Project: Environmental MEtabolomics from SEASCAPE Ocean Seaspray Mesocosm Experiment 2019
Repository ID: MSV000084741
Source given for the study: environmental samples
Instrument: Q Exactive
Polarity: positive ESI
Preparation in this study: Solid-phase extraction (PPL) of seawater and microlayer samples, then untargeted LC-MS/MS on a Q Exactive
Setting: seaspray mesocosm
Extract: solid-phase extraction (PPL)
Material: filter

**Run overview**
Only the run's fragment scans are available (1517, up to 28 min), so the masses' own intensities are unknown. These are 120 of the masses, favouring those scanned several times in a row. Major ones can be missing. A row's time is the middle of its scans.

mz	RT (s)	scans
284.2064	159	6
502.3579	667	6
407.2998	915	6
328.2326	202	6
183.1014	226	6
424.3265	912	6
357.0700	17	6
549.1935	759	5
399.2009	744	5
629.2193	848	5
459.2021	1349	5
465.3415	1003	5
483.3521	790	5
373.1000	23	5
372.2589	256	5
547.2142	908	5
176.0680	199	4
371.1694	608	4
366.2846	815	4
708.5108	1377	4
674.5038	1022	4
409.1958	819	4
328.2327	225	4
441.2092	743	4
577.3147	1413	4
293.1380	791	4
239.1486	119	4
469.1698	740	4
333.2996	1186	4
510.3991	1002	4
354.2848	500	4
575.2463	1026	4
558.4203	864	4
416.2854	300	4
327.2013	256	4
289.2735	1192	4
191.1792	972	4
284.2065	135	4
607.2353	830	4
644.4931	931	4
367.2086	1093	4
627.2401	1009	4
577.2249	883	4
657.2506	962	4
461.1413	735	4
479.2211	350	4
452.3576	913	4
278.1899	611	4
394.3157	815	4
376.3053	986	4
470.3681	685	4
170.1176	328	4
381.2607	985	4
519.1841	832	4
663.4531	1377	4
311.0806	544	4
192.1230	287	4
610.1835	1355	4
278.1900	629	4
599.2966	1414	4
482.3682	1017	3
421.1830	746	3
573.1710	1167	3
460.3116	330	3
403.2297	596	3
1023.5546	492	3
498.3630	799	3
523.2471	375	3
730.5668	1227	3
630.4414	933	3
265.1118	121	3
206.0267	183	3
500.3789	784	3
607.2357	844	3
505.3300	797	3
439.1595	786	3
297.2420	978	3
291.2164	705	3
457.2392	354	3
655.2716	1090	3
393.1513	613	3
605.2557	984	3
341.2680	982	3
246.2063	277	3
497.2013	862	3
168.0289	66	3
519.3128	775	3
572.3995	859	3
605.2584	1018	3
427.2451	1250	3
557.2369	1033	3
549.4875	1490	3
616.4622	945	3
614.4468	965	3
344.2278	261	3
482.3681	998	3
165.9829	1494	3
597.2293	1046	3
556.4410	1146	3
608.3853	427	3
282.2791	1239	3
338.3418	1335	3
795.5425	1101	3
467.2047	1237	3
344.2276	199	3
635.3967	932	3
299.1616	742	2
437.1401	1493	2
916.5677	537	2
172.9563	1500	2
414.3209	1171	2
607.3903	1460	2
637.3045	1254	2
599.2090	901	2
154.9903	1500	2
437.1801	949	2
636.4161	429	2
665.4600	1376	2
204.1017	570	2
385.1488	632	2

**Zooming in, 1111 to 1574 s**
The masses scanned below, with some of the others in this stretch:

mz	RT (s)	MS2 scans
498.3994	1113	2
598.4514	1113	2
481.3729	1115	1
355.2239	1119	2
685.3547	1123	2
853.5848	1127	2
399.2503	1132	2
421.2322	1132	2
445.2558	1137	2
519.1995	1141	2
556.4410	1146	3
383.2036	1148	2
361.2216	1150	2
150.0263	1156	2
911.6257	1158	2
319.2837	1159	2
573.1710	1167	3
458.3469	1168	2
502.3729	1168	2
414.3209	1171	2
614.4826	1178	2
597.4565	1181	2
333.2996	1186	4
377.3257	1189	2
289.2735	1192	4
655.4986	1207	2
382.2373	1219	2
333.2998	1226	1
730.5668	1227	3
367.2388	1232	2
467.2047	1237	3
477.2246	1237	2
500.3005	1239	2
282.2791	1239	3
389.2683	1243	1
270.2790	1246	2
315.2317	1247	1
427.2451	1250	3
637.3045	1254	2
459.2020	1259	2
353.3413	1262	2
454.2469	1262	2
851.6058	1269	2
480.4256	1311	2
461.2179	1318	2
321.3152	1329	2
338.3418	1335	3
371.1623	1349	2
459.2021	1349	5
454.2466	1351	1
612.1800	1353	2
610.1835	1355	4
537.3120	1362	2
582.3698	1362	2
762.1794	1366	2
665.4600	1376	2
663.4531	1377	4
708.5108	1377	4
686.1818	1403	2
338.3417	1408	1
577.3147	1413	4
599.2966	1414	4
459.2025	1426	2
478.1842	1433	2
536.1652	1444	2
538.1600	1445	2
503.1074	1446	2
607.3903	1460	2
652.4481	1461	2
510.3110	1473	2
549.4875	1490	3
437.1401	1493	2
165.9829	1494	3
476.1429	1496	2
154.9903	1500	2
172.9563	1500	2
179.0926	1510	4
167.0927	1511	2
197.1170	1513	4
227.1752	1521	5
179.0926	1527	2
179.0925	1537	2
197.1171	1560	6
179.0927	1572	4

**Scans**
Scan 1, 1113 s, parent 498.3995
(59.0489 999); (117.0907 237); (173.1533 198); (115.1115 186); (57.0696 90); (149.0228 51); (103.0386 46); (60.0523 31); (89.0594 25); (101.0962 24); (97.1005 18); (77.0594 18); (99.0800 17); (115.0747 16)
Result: C25H56NO8+; most likely C25H52O8 as [M+NH4]+. No structure assigned.
Assigned peaks: 57.0696 = C4H9+ | 59.0489 = C3H7O+ | 103.0386 = C4H7O3+ | 115.1115 = C7H15O+ | 117.0907 = C6H13O2+ | 173.1533 = C10H21O2+
Candidates for C25H52O8 [M+NH4]+, with the chance of each: 0.25 CCCCOCC(C)OCC(C)OCC(C)OCC(C)OCC(C)OCC(C)OCC(C)O | 0.07 CCCCOC(C)COC(C)COC(C)COC(C)COC(C)COC(C)COC(C)CO | 0.68 none of these

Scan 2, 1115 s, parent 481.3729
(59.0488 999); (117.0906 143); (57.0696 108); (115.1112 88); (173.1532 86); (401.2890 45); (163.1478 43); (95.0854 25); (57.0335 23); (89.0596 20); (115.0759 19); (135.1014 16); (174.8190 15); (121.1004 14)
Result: Appears at about the same time as scan 1, and the two masses fit one molecule, C25H52O8, as [M+NH4]+ there and [M+H]+ here. That would make the ion C25H53O8+.
Assigned peaks: 57.0696 = C4H9+ | 59.0488 = C3H7O+ | 115.1112 = C7H15O+ | 117.0906 = C6H13O2+ | 163.1478 = C12H19+ | 173.1532 = C10H21O2+ | 401.2890 = C22H41O6+
Candidates for C25H52O8 [M+H]+, with the chance of each: 0.19 CCCCOCC(C)OCC(C)OCC(C)OCC(C)OCC(C)OCC(C)OCC(C)O | 0.08 CCCCOC(C)COC(C)COC(C)COC(C)COC(C)COC(C)COC(C)CO | 0.05 CCC(C)OCC(C)OCC(C)OCC(C)OCC(C)OCC(C)OCC(C)OCC(C)O | 0.04 CC(C)COC(C)COC(C)COC(C)COC(C)COC(C)COC(C)COC(C)CO | 0.64 none of these

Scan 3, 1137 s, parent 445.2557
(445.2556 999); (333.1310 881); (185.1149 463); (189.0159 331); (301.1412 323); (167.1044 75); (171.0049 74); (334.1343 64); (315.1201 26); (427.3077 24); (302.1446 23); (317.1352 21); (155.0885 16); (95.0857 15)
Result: C24H38NaO6+; most likely C24H38O6 as [M+Na]+. No structure assigned.
Assigned peaks: 167.1044 = C8H16NaO2+ | 185.1149 = C8H18NaO3+ | 189.0159 = C8H6NaO4+ | 301.1412 = C16H22NaO4+ | 333.1310 = C16H22NaO6+ | 445.2556 = precursor

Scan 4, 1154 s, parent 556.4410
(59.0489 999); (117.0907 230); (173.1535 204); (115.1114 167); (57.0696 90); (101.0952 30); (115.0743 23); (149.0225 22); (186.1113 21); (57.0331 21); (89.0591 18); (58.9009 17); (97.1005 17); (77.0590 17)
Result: C28H62NO9+; most likely C28H58O9 as [M+NH4]+. No structure assigned. Class: Organooxygen compounds.
Assigned peaks: 57.0696 = C4H9+ | 59.0489 = C3H7O+ | 115.1114 = C7H15O+ | 117.0907 = C6H13O2+ | 173.1535 = C10H21O2+
Candidates for C28H58O9 [M+NH4]+, with the chance of each: 0.49 CCCCOCC(C)OCC(C)OCC(C)OCC(C)OCC(C)OCC(C)OCC(C)OCC(C)O | 0.08 CCCCOC(C)COC(C)COC(C)COC(C)COC(C)COC(C)COC(C)COC(C)CO | 0.43 none of these

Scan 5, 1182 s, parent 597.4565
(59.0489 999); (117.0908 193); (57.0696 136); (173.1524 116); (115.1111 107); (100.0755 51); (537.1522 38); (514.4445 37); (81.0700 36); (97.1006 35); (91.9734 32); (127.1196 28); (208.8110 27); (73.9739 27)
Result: C31H65O10+; most likely C31H64O10 as [M+H]+. No structure assigned. Class: Organooxygen compounds.
Assigned peaks: 57.0696 = C4H9+ | 59.0489 = C3H7O+ | 115.1111 = C7H15O+ | 117.0908 = C6H13O2+ | 173.1524 = C10H21O2+
Candidates for C31H64O10 [M+H]+, with the chance of each: 0.19 CCCCOC(C)COC(C)COC(C)COC(C)COC(C)COC(C)COC(C)COC(C)COC(C)CO | 0.13 CCCCOCC(C)OCC(C)OCC(C)OCC(C)OCC(C)OCC(C)OCC(C)OCC(C)OCC(C)O | 0.68 none of these

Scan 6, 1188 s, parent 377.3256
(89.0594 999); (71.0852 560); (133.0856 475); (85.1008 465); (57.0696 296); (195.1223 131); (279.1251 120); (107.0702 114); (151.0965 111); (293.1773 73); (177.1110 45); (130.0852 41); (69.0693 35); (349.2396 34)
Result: C21H45O5+; most likely C21H44O5 as [M+H]+. No structure assigned. Class: Organooxygen compounds.
Assigned peaks: 57.0696 = C4H9+ | 71.0852 = C5H11+ | 85.1008 = C6H13+ | 107.0702 = C4H11O3+ | 151.0965 = C6H15O4+ | 195.1223 = C8H19O5+
Candidates for C21H44O5 [M+H]+, with the chance of each: 0.57 2-[2-[2-(2-tridecoxyethoxy)ethoxy]ethoxy]ethanol, CCCCCCCCCCCCCOCCOCCOCCOCCO | 0.43 none of these

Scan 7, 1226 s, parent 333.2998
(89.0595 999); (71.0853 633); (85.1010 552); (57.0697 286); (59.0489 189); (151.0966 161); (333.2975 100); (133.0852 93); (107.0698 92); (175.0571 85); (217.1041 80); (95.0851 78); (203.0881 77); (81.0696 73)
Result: C19H41O4+; most likely C19H40O4 as [M+H]+. No structure assigned. Class: Organooxygen compounds.
Assigned peaks: 57.0697 = C4H9+ | 59.0489 = C3H7O+ | 71.0853 = C5H11+ | 81.0696 = C6H9+ | 85.1010 = C6H13+ | 95.0851 = C7H11+ | 107.0698 = C4H11O3+ | 151.0966 = C6H15O4+ | 333.2975 = precursor
Candidates for C19H40O4 [M+H]+, with the chance of each: 0.27 2-[2-(2-tridecoxyethoxy)ethoxy]ethanol, CCCCCCCCCCCCCOCCOCCOCCO | 0.13 2-[2-[2-(11-methyldodecoxy)ethoxy]ethoxy]ethanol, CC(C)CCCCCCCCCCOCCOCCOCCO | 0.60 none of these

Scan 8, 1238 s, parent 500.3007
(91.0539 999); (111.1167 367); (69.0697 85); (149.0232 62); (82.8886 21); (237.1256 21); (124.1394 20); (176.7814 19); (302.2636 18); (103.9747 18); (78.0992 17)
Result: C29H42NO6+; most likely C29H38O6 as [M+NH4]+. No structure assigned. Class: Benzene and substituted derivatives.
Assigned peaks: 69.0697 = C5H9+ | 91.0539 = C7H7+ | 111.1167 = C8H15+ | 149.0232 = C8H5O3+

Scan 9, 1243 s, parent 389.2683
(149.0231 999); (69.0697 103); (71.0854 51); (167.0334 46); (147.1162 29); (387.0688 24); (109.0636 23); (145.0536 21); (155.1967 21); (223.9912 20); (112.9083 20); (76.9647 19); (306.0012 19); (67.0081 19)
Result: C24H37O4+; most likely C24H36O4 as [M+H]+. No structure assigned. Class: Benzene and substituted derivatives.
Assigned peaks: 69.0697 = C5H9+ | 71.0854 = C5H11+ | 149.0231 = C8H5O3+ | 167.0334 = C8H7O4+
Candidates for C24H36O4 [M+H]+, with the chance of each: 0.13 2-O-(2-cyclohexylethyl) 1-O-octyl benzene-1,2-dicarboxylate, CCCCCCCCOC(=O)c1ccccc1C(=O)OCCC1CCCCC1 | 0.13 CCCCC(CC)COC(=O)c1ccccc1C(=O)OCCC1CCCCC1 | 0.05 2-O-(2-ethylcyclohexyl) 1-O-octyl benzene-1,2-dicarboxylate, CCCCCCCCOC(=O)c1ccccc1C(=O)OC1CCCCC1CC | 0.69 none of these

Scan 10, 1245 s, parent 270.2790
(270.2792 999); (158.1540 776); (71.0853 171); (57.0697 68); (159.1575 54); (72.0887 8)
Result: C17H36NO+; most likely C17H35NO as [M+H]+. No structure assigned.
Assigned peaks: 57.0697 = C4H9+ | 71.0853 = C5H11+ | 158.1540 = C9H20NO+ | 270.2792 = precursor
Candidates for C17H35NO [M+H]+, with the chance of each: 0.28 N,N-bis(2-ethylhexyl)formamide, CCCCC(CC)CN(C=O)CC(CC)CCCC | 0.06 N,N-dioctylformamide, CCCCCCCCN(C=O)CCCCCCCC | 0.04 N-octylnonanamide, CCCCCCCCNC(=O)CCCCCCCC | 0.62 none of these

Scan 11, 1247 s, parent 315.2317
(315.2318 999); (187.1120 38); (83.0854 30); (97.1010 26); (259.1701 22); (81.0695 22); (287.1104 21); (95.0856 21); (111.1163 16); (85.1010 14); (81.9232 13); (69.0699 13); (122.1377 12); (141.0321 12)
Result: Composition C21H31O2+; not identified further.
Assigned peaks: 69.0699 = C5H9+ | 81.0695 = C6H9+ | 83.0854 = C6H11+ | 85.1010 = C6H13+ | 95.0856 = C7H11+ | 97.1010 = C7H13+ | 111.1163 = C8H15+ | 187.1120 = C13H15O+ | 315.2318 = precursor

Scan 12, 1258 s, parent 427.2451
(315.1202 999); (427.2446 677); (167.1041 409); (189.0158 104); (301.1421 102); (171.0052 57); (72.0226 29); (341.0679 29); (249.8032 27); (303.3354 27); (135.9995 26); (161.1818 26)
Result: C24H36NaO5+; most likely C24H36O5 as [M+Na]+. No structure assigned. Class: Benzene and substituted derivatives.
Assigned peaks: 167.1041 = C8H16NaO2+ | 189.0158 = C8H6NaO4+ | 301.1421 = C18H21O4+ | 315.1202 = C16H20NaO5+ | 427.2446 = precursor
Candidates for C24H36O5 [M+Na]+, with the chance of each: 0.08 CCCCC(CC)COC(=O)c1ccccc1C(=O)OCC(CC)CCC(C)=O (in silico) | 0.05 2-O-octanoyl 1-O-octyl benzene-1,2-dicarboxylate, CCCCCCCCOC(=O)c1ccccc1C(=O)OC(=O)CCCCCCC | 0.87 none of these

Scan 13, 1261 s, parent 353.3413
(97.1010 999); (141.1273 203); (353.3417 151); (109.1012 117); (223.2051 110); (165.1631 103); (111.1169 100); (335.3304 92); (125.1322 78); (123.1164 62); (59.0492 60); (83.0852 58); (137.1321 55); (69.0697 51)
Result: Composition C23H45O2+; not identified further.
Assigned peaks: 59.0492 = C3H7O+ | 69.0697 = C5H9+ | 83.0852 = C6H11+ | 97.1010 = C7H13+ | 109.1012 = C8H13+ | 111.1169 = C8H15+ | 123.1164 = C9H15+ | 125.1322 = C9H17+ | 137.1321 = C10H17+ | 141.1273 = C9H17O+ | 165.1631 = C12H21+ | 223.2051 = C15H27O+ | 335.3304 = C23H43O+ | 353.3417 = precursor

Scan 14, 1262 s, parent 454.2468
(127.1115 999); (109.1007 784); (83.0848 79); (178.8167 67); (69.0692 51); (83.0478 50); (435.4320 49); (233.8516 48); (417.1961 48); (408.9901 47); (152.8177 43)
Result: C20H40NO8S+; most likely C20H36O8S as [M+NH4]+. No structure assigned. Another ion of the same compound would help confirm this.
Assigned peaks: 69.0692 = C5H9+ | 83.0848 = C6H11+ | 109.1007 = C8H13+ | 127.1115 = C8H15O+

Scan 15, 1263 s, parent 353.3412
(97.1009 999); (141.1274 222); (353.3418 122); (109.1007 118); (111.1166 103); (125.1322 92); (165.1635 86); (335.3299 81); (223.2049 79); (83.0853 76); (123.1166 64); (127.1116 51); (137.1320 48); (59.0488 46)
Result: Composition C23H45O2+; not identified further.
Assigned peaks: 59.0488 = C3H7O+ | 83.0853 = C6H11+ | 97.1009 = C7H13+ | 109.1007 = C8H13+ | 111.1166 = C8H15+ | 123.1166 = C9H15+ | 125.1322 = C9H17+ | 127.1116 = C8H15O+ | 137.1320 = C10H17+ | 141.1274 = C9H17O+ | 165.1635 = C12H21+ | 223.2049 = C15H27O+ | 335.3299 = C23H43O+ | 353.3418 = precursor

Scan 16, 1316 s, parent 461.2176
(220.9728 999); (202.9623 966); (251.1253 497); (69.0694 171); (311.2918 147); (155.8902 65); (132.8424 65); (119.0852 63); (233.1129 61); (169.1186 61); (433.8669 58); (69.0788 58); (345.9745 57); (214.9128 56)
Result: By mass alone: 119.0852 C9H11+, 69.0694 C5H9+.

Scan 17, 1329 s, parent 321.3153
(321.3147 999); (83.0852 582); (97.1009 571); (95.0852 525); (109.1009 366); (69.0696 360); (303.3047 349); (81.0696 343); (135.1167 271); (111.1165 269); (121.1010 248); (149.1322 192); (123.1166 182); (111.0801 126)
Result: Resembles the [M+H-H2O]+ spectrum of FA 18:1 (m/z 265.2526); the precursor differs by +C4H8. That gives C22H41O+. Likely change: C4H8 more (longer chain).
Assigned peaks: 69.0696 = C5H9+ | 81.0696 = C6H9+ | 83.0852 = C6H11+ | 95.0852 = C7H11+ | 97.1009 = C7H13+ | 109.1009 = C8H13+ | 111.0801 = C7H11O+ | 111.1165 = C8H15+ | 121.1010 = C9H13+ | 123.1166 = C9H15+ | 135.1167 = C10H15+ | 149.1322 = C11H17+ | 303.3047 = C22H39+ | 321.3147 = precursor

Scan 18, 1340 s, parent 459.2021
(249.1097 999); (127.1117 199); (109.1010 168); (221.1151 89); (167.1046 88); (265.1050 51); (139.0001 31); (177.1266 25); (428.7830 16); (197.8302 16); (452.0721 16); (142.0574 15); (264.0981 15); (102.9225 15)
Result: C20H36NaO8S+; most likely C20H36O8S as [M+Na]+. No structure assigned.
Assigned peaks: 109.1010 = C8H13+ | 127.1117 = C8H15O+ | 167.1046 = C8H16NaO2+ | 221.1151 = C11H18NaO3+ | 249.1097 = C12H18NaO4+ | 265.1050 = C12H18NaO5+

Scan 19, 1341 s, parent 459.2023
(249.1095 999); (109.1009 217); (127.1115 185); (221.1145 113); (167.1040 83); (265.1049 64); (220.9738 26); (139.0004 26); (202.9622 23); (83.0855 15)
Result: C20H36NaO8S+; most likely C20H36O8S as [M+Na]+. No structure assigned.
Assigned peaks: 109.1009 = C8H13+ | 127.1115 = C8H15O+ | 167.1040 = C8H16NaO2+ | 221.1145 = C11H18NaO3+ | 249.1095 = C12H18NaO4+ | 265.1049 = C12H18NaO5+

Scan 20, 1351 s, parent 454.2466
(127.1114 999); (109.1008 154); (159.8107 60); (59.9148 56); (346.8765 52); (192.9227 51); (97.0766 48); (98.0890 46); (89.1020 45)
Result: Appears at about the same time as scan 18, and the two masses fit one molecule, C20H36O8S, as [M+Na]+ there and [M+NH4]+ here. So this ion is probably C20H40NO8S+.
Assigned peaks: 109.1008 = C8H13+ | 127.1114 = C8H15O+

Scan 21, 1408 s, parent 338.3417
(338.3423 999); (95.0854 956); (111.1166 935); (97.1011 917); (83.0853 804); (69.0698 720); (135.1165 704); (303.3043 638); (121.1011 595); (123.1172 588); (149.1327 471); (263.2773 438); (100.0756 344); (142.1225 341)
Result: Tentatively the lipid FA 22:1 amide (C22H43NO, [M+H]+).
Assigned peaks: 69.0698 = C5H9+ | 83.0853 = C6H11+ | 95.0854 = C7H11+ | 97.1011 = C7H13+ | 100.0756 = C5H10NO+ | 111.1166 = C8H15+ | 121.1011 = C9H13+ | 123.1172 = C9H15+ | 135.1165 = C10H15+ | 142.1225 = C8H16NO+ | 149.1327 = C11H17+ | 303.3043 = C22H39+ | 338.3423 = precursor

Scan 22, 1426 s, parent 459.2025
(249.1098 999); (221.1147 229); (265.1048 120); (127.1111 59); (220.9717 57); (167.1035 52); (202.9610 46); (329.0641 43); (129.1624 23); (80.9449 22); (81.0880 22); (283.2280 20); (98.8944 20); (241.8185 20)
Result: C20H36NaO8S+; most likely C20H36O8S as [M+Na]+. No structure assigned.
Assigned peaks: 127.1111 = C8H15O+ | 167.1035 = C8H16NaO2+ | 202.9610 = C4H4NaO6S+ | 220.9717 = C4H6NaO7S+ | 221.1147 = C11H18NaO3+ | 249.1098 = C12H18NaO4+ | 265.1048 = C12H18NaO5+

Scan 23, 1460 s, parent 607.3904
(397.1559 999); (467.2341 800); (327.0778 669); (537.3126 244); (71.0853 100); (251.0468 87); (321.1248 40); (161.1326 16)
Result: C38H56O4P+; most likely C38H55O4P as [M+H]+. No structure assigned. Class: Organic phosphoric acids and derivatives.
Assigned peaks: 71.0853 = C5H11+ | 251.0468 = C12H12O4P+ | 327.0778 = C18H16O4P+ | 397.1559 = C23H26O4P+ | 467.2341 = C28H36O4P+ | 537.3126 = C33H46O4P+
Candidates for C38H55O4P [M+H]+, with the chance of each: 0.11 CCC(C)(C)c1ccc(OP(=O)(Oc2ccccc2)Oc2ccc(C(C)(C)CC)cc2C(C)(C)CC)c(C(C)(C)CC)c1 (in silico) | 0.05 CCC(C)(C)c1ccc(OP(=O)(Oc2ccc(C(C)(C)CC)cc2)Oc2ccc(C(C)(C)CC)cc2C(C)(C)CC)cc1 (in silico) | 0.84 none of these

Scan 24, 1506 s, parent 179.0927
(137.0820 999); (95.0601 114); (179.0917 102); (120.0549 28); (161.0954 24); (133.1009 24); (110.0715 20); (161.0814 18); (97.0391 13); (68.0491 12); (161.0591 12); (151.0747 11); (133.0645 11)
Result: Composition C8H11N4O+; not identified further.
Assigned peaks: 95.0601 = C5H7N2+ | 137.0820 = C6H9N4+ | 179.0917 = precursor

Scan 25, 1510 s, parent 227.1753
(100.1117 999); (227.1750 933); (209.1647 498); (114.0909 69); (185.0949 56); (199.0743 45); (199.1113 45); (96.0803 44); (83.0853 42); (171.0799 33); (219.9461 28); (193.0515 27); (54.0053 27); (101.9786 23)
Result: Composition C12H23N2O2+; not identified further.
Assigned peaks: 83.0853 = C6H11+ | 96.0803 = C6H10N+ | 100.1117 = C6H14N+ | 114.0909 = C6H12NO+ | 209.1647 = C12H21N2O+ | 227.1750 = precursor

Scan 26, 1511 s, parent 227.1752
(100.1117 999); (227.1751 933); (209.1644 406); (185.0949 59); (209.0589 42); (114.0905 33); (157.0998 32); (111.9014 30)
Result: Composition C12H23N2O2+; not identified further.
Assigned peaks: 100.1117 = C6H14N+ | 209.1644 = C12H21N2O+ | 227.1751 = precursor

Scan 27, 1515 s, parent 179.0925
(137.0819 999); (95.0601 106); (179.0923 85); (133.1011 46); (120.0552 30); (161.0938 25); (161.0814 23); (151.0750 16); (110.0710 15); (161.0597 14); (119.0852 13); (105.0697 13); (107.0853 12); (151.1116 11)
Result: Composition C8H11N4O+; not identified further.
Assigned peaks: 95.0601 = C5H7N2+ | 137.0819 = C6H9N4+ | 179.0923 = precursor

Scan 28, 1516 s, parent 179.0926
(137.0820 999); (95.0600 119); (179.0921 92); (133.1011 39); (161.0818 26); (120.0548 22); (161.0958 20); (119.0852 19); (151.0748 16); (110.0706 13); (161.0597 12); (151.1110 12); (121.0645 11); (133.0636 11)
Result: Composition C8H11N4O+; not identified further.
Assigned peaks: 95.0600 = C5H7N2+ | 137.0820 = C6H9N4+ | 179.0921 = precursor

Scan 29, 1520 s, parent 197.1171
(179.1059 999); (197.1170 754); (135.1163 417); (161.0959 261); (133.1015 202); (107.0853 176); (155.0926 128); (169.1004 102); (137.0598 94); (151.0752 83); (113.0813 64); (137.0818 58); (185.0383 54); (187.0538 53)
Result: Level 3: C11H16O3 | [M+H]+ | Loliolide or isomer | CC1(C)CC(O)CC2(C)OC(=O)C=C12. Belongs to Organoheterocyclic compounds > Benzofurans.
Assigned peaks: 107.0853 = C8H11+ | 133.1015 = C10H13+ | 135.1163 = C10H15+ | 137.0598 = C8H9O2+ | 151.0752 = C9H11O2+ | 161.0959 = C11H13O+ | 179.1059 = C11H15O2+ | 197.1170 = precursor

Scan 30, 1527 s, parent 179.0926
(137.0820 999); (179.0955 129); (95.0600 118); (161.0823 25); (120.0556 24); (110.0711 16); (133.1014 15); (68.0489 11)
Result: Composition C8H11N4O+; not identified further.
Assigned peaks: 95.0600 = C5H7N2+ | 137.0820 = C6H9N4+

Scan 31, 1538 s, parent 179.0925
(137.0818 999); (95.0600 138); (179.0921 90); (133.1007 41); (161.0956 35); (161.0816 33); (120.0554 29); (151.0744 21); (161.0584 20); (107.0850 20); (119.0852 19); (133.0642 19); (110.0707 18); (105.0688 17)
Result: Composition C8H11N4O+; not identified further.
Assigned peaks: 95.0600 = C5H7N2+ | 137.0818 = C6H9N4+ | 179.0921 = precursor

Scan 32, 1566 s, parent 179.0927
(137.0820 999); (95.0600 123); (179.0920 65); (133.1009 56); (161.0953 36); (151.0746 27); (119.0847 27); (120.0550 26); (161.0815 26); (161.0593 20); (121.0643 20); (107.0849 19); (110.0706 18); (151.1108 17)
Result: Composition C8H11N4O+; not identified further.
Assigned peaks: 95.0600 = C5H7N2+ | 137.0820 = C6H9N4+ | 179.0920 = precursor

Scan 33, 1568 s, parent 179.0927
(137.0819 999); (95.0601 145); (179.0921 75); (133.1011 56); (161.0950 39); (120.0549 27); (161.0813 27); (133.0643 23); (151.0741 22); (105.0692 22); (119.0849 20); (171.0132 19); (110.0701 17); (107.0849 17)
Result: Composition C8H11N4O+; not identified further.
Assigned peaks: 95.0601 = C5H7N2+ | 137.0819 = C6H9N4+ | 179.0921 = precursor

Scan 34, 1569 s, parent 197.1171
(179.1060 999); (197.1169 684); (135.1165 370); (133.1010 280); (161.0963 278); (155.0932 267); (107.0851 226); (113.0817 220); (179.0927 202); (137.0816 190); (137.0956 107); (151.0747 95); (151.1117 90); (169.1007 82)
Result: Tentative: Loliolide (C11H16O3, [M+H]+), CC1(C)CC(O)CC2(C)OC(=O)C=C12, or a close isomer.
Assigned peaks: 107.0851 = C8H11+ | 133.1010 = C10H13+ | 135.1165 = C10H15+ | 137.0956 = C9H13O+ | 151.0747 = C9H11O2+ | 151.1117 = C10H15O+ | 161.0963 = C11H13O+ | 179.1060 = C11H15O2+ | 197.1169 = precursor

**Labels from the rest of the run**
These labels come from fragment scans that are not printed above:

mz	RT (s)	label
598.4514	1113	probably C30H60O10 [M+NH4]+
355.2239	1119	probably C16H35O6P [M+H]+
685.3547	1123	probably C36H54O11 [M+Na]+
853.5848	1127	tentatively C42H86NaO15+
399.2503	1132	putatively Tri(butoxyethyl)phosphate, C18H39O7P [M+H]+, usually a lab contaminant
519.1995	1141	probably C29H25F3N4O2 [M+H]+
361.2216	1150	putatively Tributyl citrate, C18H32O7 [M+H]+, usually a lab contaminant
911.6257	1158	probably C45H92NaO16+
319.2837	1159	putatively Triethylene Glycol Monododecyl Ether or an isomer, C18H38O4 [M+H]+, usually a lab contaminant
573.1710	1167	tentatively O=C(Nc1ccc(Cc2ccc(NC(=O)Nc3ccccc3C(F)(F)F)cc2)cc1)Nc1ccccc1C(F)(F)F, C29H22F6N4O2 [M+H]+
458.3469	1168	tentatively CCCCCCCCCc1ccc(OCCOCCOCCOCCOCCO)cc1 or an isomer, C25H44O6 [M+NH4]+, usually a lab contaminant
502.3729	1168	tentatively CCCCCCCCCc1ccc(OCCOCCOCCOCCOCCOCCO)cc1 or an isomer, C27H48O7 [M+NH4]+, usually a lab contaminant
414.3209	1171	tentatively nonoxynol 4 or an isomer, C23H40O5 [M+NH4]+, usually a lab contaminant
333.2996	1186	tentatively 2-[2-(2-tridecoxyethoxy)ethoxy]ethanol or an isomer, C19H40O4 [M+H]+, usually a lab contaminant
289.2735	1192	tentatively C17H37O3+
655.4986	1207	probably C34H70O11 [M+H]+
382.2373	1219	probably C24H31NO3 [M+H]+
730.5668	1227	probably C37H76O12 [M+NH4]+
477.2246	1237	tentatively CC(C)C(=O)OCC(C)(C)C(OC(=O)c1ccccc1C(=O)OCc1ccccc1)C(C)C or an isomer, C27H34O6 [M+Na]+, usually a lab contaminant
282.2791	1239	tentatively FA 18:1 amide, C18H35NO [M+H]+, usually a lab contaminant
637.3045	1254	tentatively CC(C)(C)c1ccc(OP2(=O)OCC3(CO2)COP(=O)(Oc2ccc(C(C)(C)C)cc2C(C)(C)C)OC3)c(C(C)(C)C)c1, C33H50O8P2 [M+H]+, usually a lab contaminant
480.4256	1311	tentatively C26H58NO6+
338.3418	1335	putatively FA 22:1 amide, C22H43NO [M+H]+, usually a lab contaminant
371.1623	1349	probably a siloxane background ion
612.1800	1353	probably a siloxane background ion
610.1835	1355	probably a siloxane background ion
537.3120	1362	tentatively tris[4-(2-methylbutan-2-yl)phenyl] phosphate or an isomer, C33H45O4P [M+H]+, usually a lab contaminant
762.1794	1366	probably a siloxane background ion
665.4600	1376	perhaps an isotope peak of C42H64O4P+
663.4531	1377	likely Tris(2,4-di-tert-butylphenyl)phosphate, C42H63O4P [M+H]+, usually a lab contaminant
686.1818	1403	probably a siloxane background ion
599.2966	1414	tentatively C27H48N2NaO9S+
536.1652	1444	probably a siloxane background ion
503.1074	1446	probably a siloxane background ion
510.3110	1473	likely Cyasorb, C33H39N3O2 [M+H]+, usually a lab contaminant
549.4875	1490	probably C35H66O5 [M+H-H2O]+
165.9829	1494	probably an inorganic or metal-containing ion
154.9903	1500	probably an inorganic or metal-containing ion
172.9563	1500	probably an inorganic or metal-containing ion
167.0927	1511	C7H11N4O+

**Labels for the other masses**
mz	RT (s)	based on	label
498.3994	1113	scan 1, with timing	probably [M+NH4]+ of the molecule that gives 481.3729 (C25H52O8)
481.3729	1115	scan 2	probably C25H52O8 [M+H]+
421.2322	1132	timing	probably [M+Na]+ of the molecule that gives 399.2503 (putatively Tri(butoxyethyl)phosphate), usually a lab contaminant
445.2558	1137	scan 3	probably C24H38O6 [M+Na]+
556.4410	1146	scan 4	probably C28H58O9 [M+NH4]+
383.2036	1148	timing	probably [M+Na]+ of the molecule that gives 361.2216 (putatively Tributyl citrate), usually a lab contaminant
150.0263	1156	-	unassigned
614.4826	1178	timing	probably [M+NH4]+ of the molecule that gives 597.4565 (C31H64O10)
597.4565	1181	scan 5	probably C31H64O10 [M+H]+
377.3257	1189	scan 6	probably C21H44O5 [M+H]+
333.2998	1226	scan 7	probably C19H40O4 [M+H]+
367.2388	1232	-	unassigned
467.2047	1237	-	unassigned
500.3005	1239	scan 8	probably C29H38O6 [M+NH4]+
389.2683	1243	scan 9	probably C24H36O4 [M+H]+
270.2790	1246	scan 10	probably C17H35NO [M+H]+
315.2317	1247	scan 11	C21H31O2+
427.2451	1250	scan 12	probably C24H36O5 [M+Na]+
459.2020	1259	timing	probably [M+Na]+ of the molecule that gives 454.2469 (C20H36O8S)
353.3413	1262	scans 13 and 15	C23H45O2+
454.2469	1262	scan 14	probably C20H36O8S [M+NH4]+
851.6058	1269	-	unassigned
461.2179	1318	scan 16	unassigned
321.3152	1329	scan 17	C22H41O+
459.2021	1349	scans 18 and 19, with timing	probably [M+Na]+ of the molecule that gives 454.2466 (C20H36O8S)
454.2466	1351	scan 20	probably C20H36O8S [M+NH4]+
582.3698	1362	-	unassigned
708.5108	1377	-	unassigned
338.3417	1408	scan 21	tentatively FA 22:1 amide, C22H43NO [M+H]+, usually a lab contaminant
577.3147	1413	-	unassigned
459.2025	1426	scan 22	probably C20H36O8S [M+Na]+
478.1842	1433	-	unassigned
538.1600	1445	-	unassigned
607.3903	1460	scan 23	probably C38H55O4P [M+H]+
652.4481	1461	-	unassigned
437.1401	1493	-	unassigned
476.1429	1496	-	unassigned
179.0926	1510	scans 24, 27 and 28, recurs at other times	C8H11N4O+ (perhaps background, or a peak's tail)
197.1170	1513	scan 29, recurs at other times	tentatively Loliolide or an isomer, C11H16O3 [M+H]+ (perhaps background, or a peak's tail)
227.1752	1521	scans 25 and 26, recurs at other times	C12H23N2O2+ (perhaps background, or a peak's tail)
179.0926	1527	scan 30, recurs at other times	C8H11N4O+ (perhaps background, or a peak's tail)
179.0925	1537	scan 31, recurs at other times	C8H11N4O+ (perhaps background, or a peak's tail)
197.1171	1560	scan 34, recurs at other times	tentatively Loliolide or an isomer, C11H16O3 [M+H]+ (perhaps background, or a peak's tail)
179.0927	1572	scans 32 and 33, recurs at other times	C8H11N4O+ (perhaps background, or a peak's tail)

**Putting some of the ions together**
- At 1115 s, 2 masses probably come from one molecule, C25H52O8: 481.3729 [M+H]+ and 498.3994 [M+NH4]+.
- At 1132 s, 2 masses probably come from one molecule, putatively Tri(butoxyethyl)phosphate (C18H39O7P), usually a lab contaminant: 399.2503 [M+H]+ and 421.2322 [M+Na]+.
- At 1150 s, 2 masses probably come from one molecule, putatively Tributyl citrate (C18H32O7), usually a lab contaminant: 361.2216 [M+H]+ and 383.2036 [M+Na]+.
- At 1181 s, 2 masses probably come from one molecule, C31H64O10: 597.4565 [M+H]+ and 614.4826 [M+NH4]+.
- At 1262 s, 2 masses probably come from one molecule, C20H36O8S: 454.2469 [M+NH4]+ and 459.2020 [M+Na]+.
- At 1351 s, 2 masses probably come from one molecule, C20H36O8S: 454.2466 [M+NH4]+ and 459.2021 [M+Na]+.